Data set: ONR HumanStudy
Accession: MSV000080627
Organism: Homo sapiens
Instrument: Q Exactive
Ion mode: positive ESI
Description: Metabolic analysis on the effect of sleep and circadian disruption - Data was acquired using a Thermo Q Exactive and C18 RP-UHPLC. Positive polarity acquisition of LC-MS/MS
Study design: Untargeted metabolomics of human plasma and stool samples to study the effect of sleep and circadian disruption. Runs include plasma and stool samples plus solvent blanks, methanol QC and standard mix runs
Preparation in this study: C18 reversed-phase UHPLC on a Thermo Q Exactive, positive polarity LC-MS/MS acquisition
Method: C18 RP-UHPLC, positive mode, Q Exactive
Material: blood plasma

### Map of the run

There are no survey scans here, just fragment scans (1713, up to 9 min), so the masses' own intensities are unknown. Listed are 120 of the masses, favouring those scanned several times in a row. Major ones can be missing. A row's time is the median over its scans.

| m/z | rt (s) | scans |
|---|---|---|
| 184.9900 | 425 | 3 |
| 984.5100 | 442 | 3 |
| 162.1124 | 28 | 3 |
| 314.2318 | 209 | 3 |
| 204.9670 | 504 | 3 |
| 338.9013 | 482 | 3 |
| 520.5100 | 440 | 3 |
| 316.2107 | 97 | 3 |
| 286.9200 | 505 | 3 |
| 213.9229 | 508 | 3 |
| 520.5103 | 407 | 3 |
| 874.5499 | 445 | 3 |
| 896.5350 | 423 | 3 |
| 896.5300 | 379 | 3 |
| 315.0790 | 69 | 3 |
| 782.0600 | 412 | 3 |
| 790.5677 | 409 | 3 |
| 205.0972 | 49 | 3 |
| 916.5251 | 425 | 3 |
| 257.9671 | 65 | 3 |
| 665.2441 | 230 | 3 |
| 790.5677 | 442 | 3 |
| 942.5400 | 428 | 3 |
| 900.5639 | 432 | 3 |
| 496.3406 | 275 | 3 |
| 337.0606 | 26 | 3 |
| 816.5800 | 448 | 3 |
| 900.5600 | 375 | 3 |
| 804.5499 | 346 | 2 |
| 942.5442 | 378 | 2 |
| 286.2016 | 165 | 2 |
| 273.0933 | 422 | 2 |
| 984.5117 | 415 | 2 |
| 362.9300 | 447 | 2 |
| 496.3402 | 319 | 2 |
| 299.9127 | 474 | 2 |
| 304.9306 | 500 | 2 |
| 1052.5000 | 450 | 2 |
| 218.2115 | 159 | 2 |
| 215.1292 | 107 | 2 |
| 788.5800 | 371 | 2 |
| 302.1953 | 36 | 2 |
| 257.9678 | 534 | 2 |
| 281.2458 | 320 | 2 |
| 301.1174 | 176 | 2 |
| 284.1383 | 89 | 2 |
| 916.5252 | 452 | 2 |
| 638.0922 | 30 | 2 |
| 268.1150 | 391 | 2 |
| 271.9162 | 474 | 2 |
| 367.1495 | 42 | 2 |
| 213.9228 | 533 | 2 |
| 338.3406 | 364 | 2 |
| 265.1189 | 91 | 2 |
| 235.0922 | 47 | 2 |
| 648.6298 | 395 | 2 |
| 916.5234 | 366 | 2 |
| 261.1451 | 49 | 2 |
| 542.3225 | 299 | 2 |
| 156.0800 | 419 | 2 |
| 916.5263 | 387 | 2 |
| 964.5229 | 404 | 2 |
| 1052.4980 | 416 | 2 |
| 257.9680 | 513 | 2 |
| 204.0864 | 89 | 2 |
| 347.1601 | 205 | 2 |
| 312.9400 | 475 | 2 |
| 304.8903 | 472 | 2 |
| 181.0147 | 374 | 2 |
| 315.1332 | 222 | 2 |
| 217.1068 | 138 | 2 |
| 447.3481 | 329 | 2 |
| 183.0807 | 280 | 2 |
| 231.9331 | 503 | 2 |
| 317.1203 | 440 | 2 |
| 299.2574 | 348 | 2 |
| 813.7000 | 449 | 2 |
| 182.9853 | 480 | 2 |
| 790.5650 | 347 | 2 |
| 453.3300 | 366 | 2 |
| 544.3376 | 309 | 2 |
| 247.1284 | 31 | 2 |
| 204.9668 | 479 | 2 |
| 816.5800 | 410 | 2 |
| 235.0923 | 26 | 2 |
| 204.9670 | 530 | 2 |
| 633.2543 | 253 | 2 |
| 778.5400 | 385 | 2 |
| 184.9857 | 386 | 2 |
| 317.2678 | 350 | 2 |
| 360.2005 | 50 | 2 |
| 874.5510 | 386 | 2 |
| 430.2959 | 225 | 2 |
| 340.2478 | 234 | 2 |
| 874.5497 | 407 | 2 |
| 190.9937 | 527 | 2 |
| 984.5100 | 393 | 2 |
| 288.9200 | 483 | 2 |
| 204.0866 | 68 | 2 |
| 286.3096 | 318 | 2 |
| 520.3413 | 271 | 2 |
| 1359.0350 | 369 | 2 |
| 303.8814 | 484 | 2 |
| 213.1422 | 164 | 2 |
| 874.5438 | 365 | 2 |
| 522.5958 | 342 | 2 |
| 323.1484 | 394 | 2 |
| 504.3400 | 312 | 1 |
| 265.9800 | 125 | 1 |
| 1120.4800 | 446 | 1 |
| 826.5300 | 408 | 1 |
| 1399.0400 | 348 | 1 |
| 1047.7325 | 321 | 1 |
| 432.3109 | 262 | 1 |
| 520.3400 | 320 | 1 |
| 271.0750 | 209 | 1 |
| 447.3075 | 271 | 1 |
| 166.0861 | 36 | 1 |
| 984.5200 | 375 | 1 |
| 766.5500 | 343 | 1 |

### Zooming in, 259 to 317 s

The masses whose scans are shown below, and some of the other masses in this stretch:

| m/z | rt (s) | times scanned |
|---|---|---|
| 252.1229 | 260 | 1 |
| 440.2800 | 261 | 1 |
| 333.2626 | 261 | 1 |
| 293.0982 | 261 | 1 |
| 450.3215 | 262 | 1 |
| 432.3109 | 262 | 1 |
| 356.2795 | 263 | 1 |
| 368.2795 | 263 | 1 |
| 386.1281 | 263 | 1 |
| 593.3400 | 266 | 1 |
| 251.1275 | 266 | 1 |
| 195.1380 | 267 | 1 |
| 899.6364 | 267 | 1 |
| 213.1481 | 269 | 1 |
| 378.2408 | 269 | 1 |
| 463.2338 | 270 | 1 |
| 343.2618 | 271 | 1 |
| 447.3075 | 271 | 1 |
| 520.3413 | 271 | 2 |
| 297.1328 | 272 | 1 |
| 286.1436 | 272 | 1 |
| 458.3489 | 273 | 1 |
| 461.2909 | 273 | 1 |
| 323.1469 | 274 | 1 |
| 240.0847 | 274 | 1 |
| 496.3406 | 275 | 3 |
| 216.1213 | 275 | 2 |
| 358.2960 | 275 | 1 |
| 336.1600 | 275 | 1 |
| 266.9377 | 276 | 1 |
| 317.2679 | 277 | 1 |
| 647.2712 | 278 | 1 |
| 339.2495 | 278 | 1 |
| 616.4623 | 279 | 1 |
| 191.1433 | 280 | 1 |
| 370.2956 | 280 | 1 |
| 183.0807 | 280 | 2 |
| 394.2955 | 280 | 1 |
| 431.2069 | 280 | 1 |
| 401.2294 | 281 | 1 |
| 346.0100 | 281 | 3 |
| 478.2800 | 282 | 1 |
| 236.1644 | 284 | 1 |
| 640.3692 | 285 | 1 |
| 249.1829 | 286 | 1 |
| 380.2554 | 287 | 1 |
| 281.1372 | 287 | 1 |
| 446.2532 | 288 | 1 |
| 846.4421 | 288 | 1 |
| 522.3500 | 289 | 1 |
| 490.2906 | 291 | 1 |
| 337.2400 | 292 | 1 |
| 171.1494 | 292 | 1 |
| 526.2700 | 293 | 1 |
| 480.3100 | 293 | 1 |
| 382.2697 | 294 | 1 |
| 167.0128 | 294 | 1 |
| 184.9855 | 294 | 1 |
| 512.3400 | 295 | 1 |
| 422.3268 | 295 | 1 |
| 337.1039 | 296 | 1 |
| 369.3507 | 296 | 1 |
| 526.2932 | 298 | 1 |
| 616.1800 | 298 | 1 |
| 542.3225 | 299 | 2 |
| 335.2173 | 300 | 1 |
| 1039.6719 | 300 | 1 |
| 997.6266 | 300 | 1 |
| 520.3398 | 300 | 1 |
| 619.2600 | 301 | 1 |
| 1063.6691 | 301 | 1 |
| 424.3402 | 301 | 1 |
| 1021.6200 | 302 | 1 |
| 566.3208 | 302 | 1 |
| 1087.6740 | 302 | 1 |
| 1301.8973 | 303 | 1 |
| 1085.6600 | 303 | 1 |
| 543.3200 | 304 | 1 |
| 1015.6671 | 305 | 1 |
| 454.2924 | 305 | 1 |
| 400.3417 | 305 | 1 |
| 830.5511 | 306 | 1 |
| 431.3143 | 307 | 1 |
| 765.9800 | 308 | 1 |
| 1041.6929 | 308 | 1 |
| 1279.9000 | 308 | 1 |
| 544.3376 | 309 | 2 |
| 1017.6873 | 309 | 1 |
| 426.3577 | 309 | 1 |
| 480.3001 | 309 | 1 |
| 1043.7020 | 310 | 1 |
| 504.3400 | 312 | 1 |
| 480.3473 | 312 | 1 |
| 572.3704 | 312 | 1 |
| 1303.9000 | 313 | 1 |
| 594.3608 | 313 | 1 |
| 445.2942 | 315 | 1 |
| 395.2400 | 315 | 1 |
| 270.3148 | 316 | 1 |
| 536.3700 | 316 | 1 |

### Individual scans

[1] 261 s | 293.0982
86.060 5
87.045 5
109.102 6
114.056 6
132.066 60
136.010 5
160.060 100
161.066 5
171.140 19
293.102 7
[M+H]+ of C10H16N2O8, probably EDTA, O=C(O)CN(CCN(CC(=O)O)CC(=O)O)CC(=O)O.
Peak formulas, by exact mass: 160.060 = C6H10NO4+ (piece *CCN(CC(=O)O)CC(=O)O) | 132.066 = C5H10NO3+ | 87.045 = C4H7O2+ | 86.060 = C4H8NO+
Candidates for C10H16N2O8 [M+H]+, with the chance of each: EDTA, O=C(O)CN(CCN(CC(=O)O)CC(=O)O)CC(=O)O, p=72% | something else, p=28%

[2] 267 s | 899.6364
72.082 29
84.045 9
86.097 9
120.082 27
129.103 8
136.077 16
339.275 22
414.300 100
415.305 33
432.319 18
Composition C52H87N2O10+; not identified further. This scan alone may not settle the call.
Peak formulas, by exact mass: 414.300 = C26H40NO3+ | 129.103 = C6H13N2O+ | 86.097 = C5H12N+ | 84.045 = C4H6NO+ | 72.082 = C4H10N+

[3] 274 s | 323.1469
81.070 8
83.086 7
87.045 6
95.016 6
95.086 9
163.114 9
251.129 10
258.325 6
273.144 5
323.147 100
Best ion formula, uncertain: C15H24NaO6+. This scan alone may not settle the call.
Peak formulas, by exact mass: 323.147 = C15H24NaO6+ precursor | 251.129 = C14H19O4+ | 95.086 = C7H11+ | 87.045 = C4H7O2+ | 83.086 = C6H11+ | 81.070 = C6H9+

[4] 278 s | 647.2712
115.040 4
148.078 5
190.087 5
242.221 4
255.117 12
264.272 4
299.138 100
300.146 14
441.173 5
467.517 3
Best ion formula, uncertain: C31H44NaO13+. This ion alone may not settle the call.

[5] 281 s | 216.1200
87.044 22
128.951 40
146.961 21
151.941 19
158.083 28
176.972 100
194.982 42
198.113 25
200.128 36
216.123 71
C10H18NO4+; most likely C10H17NO4 as [M+H]+. No structure assigned. Much of the strong signal is not assigned to this ion.

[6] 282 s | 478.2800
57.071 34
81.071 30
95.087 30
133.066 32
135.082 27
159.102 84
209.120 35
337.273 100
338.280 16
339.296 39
Best ion formula, uncertain: C26H40NO7+.
Peak formulas, by exact mass: 337.273 = C21H37O3+ | 209.120 = C15H15N+• | 159.102 = C8H15O3+ | 95.087 = C7H11+ | 81.071 = C6H9+ | 57.071 = C4H9+

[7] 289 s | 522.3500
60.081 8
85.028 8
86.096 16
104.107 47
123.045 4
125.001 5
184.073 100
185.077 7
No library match. No confident formula. Small ions: 104.107 C5H14NO+, 86.096 C5H12N+, 85.028 C4H5O2+, 60.081 C3H10N+.

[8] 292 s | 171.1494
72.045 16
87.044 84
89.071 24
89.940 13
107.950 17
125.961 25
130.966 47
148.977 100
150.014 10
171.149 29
Best ion formula, uncertain: C9H19N2O+. Much of the strong signal is not assigned to this ion.

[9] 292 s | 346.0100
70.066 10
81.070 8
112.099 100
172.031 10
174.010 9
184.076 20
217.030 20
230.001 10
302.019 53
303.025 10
Likely metal adduct ion.

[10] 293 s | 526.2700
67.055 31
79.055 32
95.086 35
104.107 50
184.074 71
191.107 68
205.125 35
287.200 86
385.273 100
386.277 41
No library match. No confident formula. Small ions: 104.107 C5H14NO+, 95.086 C7H11+, 79.055 C6H7+, 67.055 C5H7+.

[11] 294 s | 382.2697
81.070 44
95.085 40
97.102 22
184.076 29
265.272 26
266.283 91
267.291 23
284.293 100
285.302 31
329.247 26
A weak lead: SPBP 18:0;O2, C18H40NO5P, [M+H]+.
Peak formulas, by exact mass: 284.293 = C18H38NO+ (H3PO4 lost) | 97.102 = C7H13+ | 95.085 = C7H11+ | 81.070 = C6H9+

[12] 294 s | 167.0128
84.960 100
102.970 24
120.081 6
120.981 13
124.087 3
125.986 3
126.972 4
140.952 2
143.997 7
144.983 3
Likely inorganic or metal-containing ion.

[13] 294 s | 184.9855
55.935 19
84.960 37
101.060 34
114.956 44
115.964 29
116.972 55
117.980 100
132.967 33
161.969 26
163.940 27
Likely inorganic or metal-containing ion.

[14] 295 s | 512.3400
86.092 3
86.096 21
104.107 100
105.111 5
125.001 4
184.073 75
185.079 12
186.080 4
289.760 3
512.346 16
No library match. No confident formula. Small ions: 104.107 C5H14NO+, 86.096 C5H12N+.

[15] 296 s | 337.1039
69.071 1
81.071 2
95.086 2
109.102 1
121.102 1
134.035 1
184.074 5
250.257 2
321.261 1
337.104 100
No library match. No confident formula. Small ions: 121.102 C9H13+, 95.086 C7H11+, 81.071 C6H9+, 69.071 C5H9+.

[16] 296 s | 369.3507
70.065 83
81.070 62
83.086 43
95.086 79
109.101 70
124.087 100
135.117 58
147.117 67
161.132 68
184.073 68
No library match. No confident formula. Small ions: 161.132 C12H17+, 147.117 C11H15+, 135.117 C10H15+, 109.101 C8H13+, 95.086 C7H11+, 83.086 C6H11+, 81.070 C6H9+, 70.065 C4H8N+.

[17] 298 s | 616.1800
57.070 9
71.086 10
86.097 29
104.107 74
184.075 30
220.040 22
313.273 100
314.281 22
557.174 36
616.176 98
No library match. No confident formula. Small ions: 104.107 C5H14NO+, 86.097 C5H12N+, 71.086 C5H11+, 57.070 C4H9+.

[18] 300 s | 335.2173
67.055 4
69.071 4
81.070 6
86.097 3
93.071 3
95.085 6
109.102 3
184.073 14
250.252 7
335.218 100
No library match. No confident formula. Small ions: 95.085 C7H11+, 93.071 C7H9+, 86.097 C5H12N+, 81.070 C6H9+, 69.071 C5H9+, 67.055 C5H7+.

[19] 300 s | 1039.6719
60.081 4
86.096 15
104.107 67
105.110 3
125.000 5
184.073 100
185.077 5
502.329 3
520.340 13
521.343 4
Best ion formula, uncertain: C52H101N2O14P2+.
Peak formulas, by exact mass: 184.073 = C5H15NO4P+ | 125.000 = C2H6O4P+ | 104.107 = C5H14NO+ | 86.096 = C5H12N+

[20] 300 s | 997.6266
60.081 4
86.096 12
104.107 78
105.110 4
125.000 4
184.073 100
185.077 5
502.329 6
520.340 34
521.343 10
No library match. No confident formula. Small ions: 104.107 C5H14NO+, 86.096 C5H12N+.

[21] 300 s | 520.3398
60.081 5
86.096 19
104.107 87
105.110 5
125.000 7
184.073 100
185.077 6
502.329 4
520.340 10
LPC 18:2, C26H50NO7P, [M+H]+; lysophosphatidylcholine by its class-specific fragments.
Peak formulas, by exact mass: 520.340 = C26H51NO7P+ precursor | 184.073 = C5H15NO4P+ | 125.000 = C2H6O4P+ | 104.107 = C5H14NO+ | 86.096 = C5H12N+ | 60.081 = C3H10N+

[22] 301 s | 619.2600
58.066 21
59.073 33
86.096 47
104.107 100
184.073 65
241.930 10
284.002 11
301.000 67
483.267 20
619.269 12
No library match. No confident formula. Small ions: 104.107 C5H14NO+, 86.096 C5H12N+, 58.066 C3H8N+.

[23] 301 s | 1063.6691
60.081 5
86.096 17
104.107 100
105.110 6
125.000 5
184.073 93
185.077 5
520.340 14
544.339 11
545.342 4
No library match. No confident formula. Small ions: 104.107 C5H14NO+, 86.096 C5H12N+.

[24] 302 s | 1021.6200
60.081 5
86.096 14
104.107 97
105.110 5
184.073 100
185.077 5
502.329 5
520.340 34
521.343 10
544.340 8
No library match. No confident formula. Small ions: 104.107 C5H14NO+, 86.096 C5H12N+.

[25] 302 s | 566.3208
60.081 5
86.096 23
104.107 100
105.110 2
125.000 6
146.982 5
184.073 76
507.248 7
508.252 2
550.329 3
C28H50NNaO7P+; most likely C28H50NO7P as [M+Na]+. No structure assigned. Likely class: Glycerophospholipids.
Peak formulas, by exact mass: 507.248 = C25H41NaO7P+ (C3H9N lost) | 146.982 = C2H5NaO4P+ | 104.107 = C5H14NO+ | 86.096 = C5H12N+ | 60.081 = C3H10N+

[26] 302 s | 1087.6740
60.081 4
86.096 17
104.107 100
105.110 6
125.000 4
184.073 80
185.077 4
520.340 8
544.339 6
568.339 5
Elutes with scan 25, and the two masses fit one molecule, C28H50NO7P, as [M+Na]+ there and [2M+H]+ here. So this ion is probably C56H101N2O14P2+.
Peak formulas, by exact mass: 184.073 = C5H15NO4P+ | 125.000 = C2H6O4P+ | 104.107 = C5H14NO+ | 86.096 = C5H12N+ | 60.081 = C3H10N+

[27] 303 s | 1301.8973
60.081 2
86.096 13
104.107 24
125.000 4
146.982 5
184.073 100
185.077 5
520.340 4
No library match. No confident formula. Small ions: 104.107 C5H14NO+, 86.096 C5H12N+.

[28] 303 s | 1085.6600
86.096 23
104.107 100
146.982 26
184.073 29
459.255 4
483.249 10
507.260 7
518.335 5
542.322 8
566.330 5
Best ion formula, uncertain: C54H100N2NaO14P2+.
Peak formulas, by exact mass: 146.982 = C2H5NaO4P+ | 104.107 = C5H14NO+ | 86.096 = C5H12N+

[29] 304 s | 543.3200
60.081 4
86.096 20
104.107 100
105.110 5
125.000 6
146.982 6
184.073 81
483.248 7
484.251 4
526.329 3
Best ion formula, uncertain: C27H48N2O7P+. This ion alone may not settle the call.
Peak formulas, by exact mass: 483.248 = C25H40O7P+ (C2H8N2 lost) | 184.073 = C5H15NO4P+ | 125.000 = C2H6O4P+ | 104.107 = C5H14NO+ | 86.096 = C5H12N+

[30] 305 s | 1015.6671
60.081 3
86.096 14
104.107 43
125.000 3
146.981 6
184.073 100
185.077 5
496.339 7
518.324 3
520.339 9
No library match. No confident formula. Small ions: 104.107 C5H14NO+, 86.096 C5H12N+.

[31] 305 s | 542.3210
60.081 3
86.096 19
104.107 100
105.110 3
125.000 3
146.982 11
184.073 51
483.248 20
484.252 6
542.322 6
Comes out with scan 21, and the two masses fit one molecule, C26H50NO7P, as [M+H]+ there and [M+Na]+ here. Without that clue: Likely the lipid LPC 20:5 (C28H48NO7P, [M+H]+).
Peak formulas, by exact mass: 542.322 = C28H49NO7P+ precursor | 483.248 = C25H40O7P+ (C3H9N lost) | 184.073 = C5H15NO4P+ | 104.107 = C5H14NO+ | 86.096 = C5H12N+

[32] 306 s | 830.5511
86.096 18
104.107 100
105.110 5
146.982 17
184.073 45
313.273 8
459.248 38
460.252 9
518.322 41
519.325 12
[M+Na]+ of C42H82NO11P; a weak lead is CCCCCCCCCCCCCCCC(=O)OCC(COP(=O)([O-])OCC[N+](C)(C)C)OC(=O)CCCCCCCC1OOC(CCCCCCCC)O1 or something close to it.
Peak formulas, by exact mass: 313.273 = C19H37O3+ | 146.982 = C2H5NaO4P+ | 104.107 = C5H14NO+ | 86.096 = C5H12N+
Candidates for C42H82NO11P [M+Na]+, with the chance of each: CCCCCCCCCCCCCCCC(=O)OCC(COP(=O)([O-])OCC[N+](C)(C)C)OC(=O)CCCCCCCC1OOC(CCCCCCCC)O1, p=38% | something else, p=62%

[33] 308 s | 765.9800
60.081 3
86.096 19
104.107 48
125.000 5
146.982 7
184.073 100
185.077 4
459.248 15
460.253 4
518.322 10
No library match. No confident formula. Small ions: 104.107 C5H14NO+, 86.096 C5H12N+.

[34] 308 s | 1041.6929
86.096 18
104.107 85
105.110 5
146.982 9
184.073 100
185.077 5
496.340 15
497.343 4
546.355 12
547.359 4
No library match. No confident formula. Small ions: 104.107 C5H14NO+, 86.096 C5H12N+.

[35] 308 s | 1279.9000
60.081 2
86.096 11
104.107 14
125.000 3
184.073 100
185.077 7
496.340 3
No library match. No confident formula. Small ions: 104.107 C5H14NO+, 86.096 C5H12N+.

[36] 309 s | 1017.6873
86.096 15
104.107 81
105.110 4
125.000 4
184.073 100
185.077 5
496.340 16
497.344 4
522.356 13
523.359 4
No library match. No confident formula. Small ions: 104.107 C5H14NO+, 86.096 C5H12N+.

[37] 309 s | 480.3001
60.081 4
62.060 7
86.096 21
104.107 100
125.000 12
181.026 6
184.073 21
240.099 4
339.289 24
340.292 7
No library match. Candidate ion formulas, none certain: C23H48NO5P2+ 0.11. Small ions: 104.107 C5H14NO+, 86.096 C5H12N+, 62.060 C2H8NO+.

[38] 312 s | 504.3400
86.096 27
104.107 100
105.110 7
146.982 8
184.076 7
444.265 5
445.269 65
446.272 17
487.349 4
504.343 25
A weak lead: LPC O-16:0, C24H52NO6P, [M+Na]+.
Peak formulas, by exact mass: 504.343 = C24H52NNaO6P+ precursor | 445.269 = C21H43NaO6P+ (C3H9N lost) | 146.982 = C2H5NaO4P+ | 104.107 = C5H14NO+ | 86.096 = C5H12N+

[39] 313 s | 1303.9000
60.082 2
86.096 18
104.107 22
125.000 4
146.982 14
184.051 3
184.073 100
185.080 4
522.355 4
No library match. No confident formula. Small ions: 104.107 C5H14NO+, 86.096 C5H12N+.

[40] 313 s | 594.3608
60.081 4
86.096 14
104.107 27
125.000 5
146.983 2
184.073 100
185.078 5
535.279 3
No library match. No confident formula. Small ions: 104.107 C5H14NO+, 86.096 C5H12N+.

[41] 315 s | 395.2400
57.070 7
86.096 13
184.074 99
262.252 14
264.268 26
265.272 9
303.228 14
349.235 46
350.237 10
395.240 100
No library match. No confident formula. Losses from the precursor: CH2O2 to 349.235. Small ions: 86.096 C5H12N+, 57.070 C4H9+.

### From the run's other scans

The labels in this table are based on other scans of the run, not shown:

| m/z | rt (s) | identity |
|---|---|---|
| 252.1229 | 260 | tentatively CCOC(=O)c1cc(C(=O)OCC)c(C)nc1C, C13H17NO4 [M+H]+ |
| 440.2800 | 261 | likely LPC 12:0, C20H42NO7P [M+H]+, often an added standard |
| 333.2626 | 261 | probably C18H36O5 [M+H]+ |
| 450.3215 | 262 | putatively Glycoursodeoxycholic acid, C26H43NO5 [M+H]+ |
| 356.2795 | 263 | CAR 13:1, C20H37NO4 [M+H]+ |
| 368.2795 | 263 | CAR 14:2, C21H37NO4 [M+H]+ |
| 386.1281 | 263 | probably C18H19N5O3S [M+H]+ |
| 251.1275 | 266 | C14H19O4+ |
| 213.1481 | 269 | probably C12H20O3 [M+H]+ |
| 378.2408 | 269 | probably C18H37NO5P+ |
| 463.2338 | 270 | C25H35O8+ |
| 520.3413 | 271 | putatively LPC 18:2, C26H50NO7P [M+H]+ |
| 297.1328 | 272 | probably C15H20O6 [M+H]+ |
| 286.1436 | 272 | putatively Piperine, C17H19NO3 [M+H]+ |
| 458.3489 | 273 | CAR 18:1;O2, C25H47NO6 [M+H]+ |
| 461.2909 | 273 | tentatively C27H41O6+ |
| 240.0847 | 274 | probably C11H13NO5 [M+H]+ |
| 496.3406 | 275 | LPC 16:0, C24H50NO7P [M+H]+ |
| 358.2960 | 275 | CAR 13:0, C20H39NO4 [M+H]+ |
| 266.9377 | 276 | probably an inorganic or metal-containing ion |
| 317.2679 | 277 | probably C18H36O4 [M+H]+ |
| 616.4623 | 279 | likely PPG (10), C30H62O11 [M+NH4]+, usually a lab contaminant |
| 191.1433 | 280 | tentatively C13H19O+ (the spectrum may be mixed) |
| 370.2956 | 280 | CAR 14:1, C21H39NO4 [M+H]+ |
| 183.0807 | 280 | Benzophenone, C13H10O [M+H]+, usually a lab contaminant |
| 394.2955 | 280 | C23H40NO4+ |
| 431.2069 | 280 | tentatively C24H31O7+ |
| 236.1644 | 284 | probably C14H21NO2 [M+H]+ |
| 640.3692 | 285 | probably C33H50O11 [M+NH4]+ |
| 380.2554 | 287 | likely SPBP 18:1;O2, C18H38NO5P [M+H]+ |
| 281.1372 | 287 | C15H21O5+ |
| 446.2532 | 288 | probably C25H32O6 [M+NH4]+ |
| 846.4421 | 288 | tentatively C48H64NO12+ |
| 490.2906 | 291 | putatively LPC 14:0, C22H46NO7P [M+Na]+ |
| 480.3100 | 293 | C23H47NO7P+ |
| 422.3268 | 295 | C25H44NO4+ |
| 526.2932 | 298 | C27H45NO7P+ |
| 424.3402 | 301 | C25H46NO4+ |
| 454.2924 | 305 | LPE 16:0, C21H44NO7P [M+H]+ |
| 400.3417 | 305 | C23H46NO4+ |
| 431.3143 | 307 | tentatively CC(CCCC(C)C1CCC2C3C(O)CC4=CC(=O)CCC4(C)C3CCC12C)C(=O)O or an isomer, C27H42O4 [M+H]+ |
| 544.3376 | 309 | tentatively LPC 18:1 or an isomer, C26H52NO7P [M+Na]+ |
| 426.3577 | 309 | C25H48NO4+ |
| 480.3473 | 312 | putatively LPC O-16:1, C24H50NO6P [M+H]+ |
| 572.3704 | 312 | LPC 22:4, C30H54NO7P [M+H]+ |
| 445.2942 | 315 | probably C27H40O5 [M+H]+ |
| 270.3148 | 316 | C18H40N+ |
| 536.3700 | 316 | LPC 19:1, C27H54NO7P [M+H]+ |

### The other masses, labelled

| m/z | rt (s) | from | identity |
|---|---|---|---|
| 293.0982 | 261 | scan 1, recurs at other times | likely EDTA, C10H16N2O8 [M+H]+, usually a lab contaminant (perhaps background, or a peak's tail) |
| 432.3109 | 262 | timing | probably [M+H-H2O]+ of the molecule that gives 450.3215 (putatively Glycoursodeoxycholic acid) |
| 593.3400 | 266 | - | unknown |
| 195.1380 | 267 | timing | probably [M+H-H2O]+ of the molecule that gives 213.1481 (C12H20O3) |
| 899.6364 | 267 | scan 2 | probably C52H87N2O10+ |
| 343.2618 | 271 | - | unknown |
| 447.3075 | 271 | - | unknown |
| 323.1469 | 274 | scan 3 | tentatively C15H24NaO6+ |
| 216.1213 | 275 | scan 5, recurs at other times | probably C10H17NO4 [M+H]+ (the spectrum may be mixed) (perhaps background, or a peak's tail) |
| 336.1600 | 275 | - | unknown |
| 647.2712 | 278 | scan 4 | tentatively C31H44NaO13+ |
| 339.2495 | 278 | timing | probably [M+Na]+ of the molecule that gives 317.2679 (C18H36O4) |
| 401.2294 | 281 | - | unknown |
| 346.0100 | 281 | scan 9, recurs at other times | probably a metal adduct ion (perhaps background, or a peak's tail) |
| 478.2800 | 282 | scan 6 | tentatively C26H40NO7+ |
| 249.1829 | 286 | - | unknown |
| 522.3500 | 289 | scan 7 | unknown |
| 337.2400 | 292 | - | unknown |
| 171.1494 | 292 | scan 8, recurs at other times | tentatively C9H19N2O+ (the spectrum may be mixed) (perhaps background, or a peak's tail) |
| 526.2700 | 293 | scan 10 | unknown |
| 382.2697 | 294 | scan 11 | tentatively SPBP 18:0;O2, C18H40NO5P [M+H]+ |
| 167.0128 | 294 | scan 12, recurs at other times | probably an inorganic or metal-containing ion (perhaps background, or a peak's tail) |
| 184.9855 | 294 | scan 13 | probably an inorganic or metal-containing ion |
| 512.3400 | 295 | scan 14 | unknown |
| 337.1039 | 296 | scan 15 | unknown |
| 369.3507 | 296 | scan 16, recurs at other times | unknown (perhaps background, or a peak's tail) |
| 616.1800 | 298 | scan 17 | unknown |
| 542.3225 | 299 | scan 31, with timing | likely LPC 20:5, C28H48NO7P [M+H]+, though it may just be [M+Na]+ of the molecule that gives 520.3398 (LPC 18:2) |
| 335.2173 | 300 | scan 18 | unknown |
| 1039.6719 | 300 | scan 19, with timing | probably [2M+H]+ of the molecule that gives 520.3398 (LPC 18:2) |
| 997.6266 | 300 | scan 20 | unknown |
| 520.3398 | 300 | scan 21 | LPC 18:2, C26H50NO7P [M+H]+ |
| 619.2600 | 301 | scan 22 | unknown |
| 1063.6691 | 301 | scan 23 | unknown |
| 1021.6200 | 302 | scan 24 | unknown |
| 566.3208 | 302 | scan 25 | probably C28H50NO7P [M+Na]+ |
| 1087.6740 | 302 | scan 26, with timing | probably [2M+H]+ of the molecule that gives 566.3208 (C28H50NO7P) |
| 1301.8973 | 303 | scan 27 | unknown |
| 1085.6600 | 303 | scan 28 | tentatively C54H100N2NaO14P2+ |
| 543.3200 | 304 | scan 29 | tentatively C27H48N2O7P+ |
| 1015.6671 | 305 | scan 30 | unknown |
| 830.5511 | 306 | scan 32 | tentatively CCCCCCCCCCCCCCCC(=O)OCC(COP(=O)([O-])OCC[N+](C)(C)C)OC(=O)CCCCCCCC1OOC(CCCCCCCC)O1 or an isomer, C42H82NO11P [M+Na]+ |
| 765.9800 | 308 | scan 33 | unknown |
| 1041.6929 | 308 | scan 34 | unknown |
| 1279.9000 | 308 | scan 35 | unknown |
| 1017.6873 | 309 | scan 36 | unknown |
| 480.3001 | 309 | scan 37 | unknown |
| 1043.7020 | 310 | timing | probably [2M+H]+ of the molecule that gives 544.3376 (tentatively LPC 18:1 or an isomer) |
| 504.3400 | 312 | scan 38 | tentatively LPC O-16:0, C24H52NO6P [M+Na]+ |
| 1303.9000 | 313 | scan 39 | unknown |
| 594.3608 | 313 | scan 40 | unknown |
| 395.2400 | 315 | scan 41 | unknown |

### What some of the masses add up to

- At 262 s, 2 masses probably come from one molecule, putatively Glycoursodeoxycholic acid (C26H43NO5): 450.3215 [M+H]+ and 432.3109 [M+H-H2O]+.
- At 269 s, 2 masses probably come from one molecule, C12H20O3: 213.1481 [M+H]+ and 195.1380 [M+H-H2O]+.
- At 277 s, 2 masses probably come from one molecule, C18H36O4: 317.2679 [M+H]+ and 339.2495 [M+Na]+.
- At 300 s, 2 masses probably come from one molecule, LPC 18:2 (C26H50NO7P): 520.3398 [M+H]+ and 1039.6719 [2M+H]+.
- At 302 s, 2 masses probably come from one molecule, C28H50NO7P: 566.3208 [M+Na]+ and 1087.6740 [2M+H]+.
- At 309 s, 2 masses probably come from one molecule, tentatively LPC 18:1 or an isomer (C26H52NO7P): 544.3376 [M+Na]+ and 1043.7020 [2M+H]+.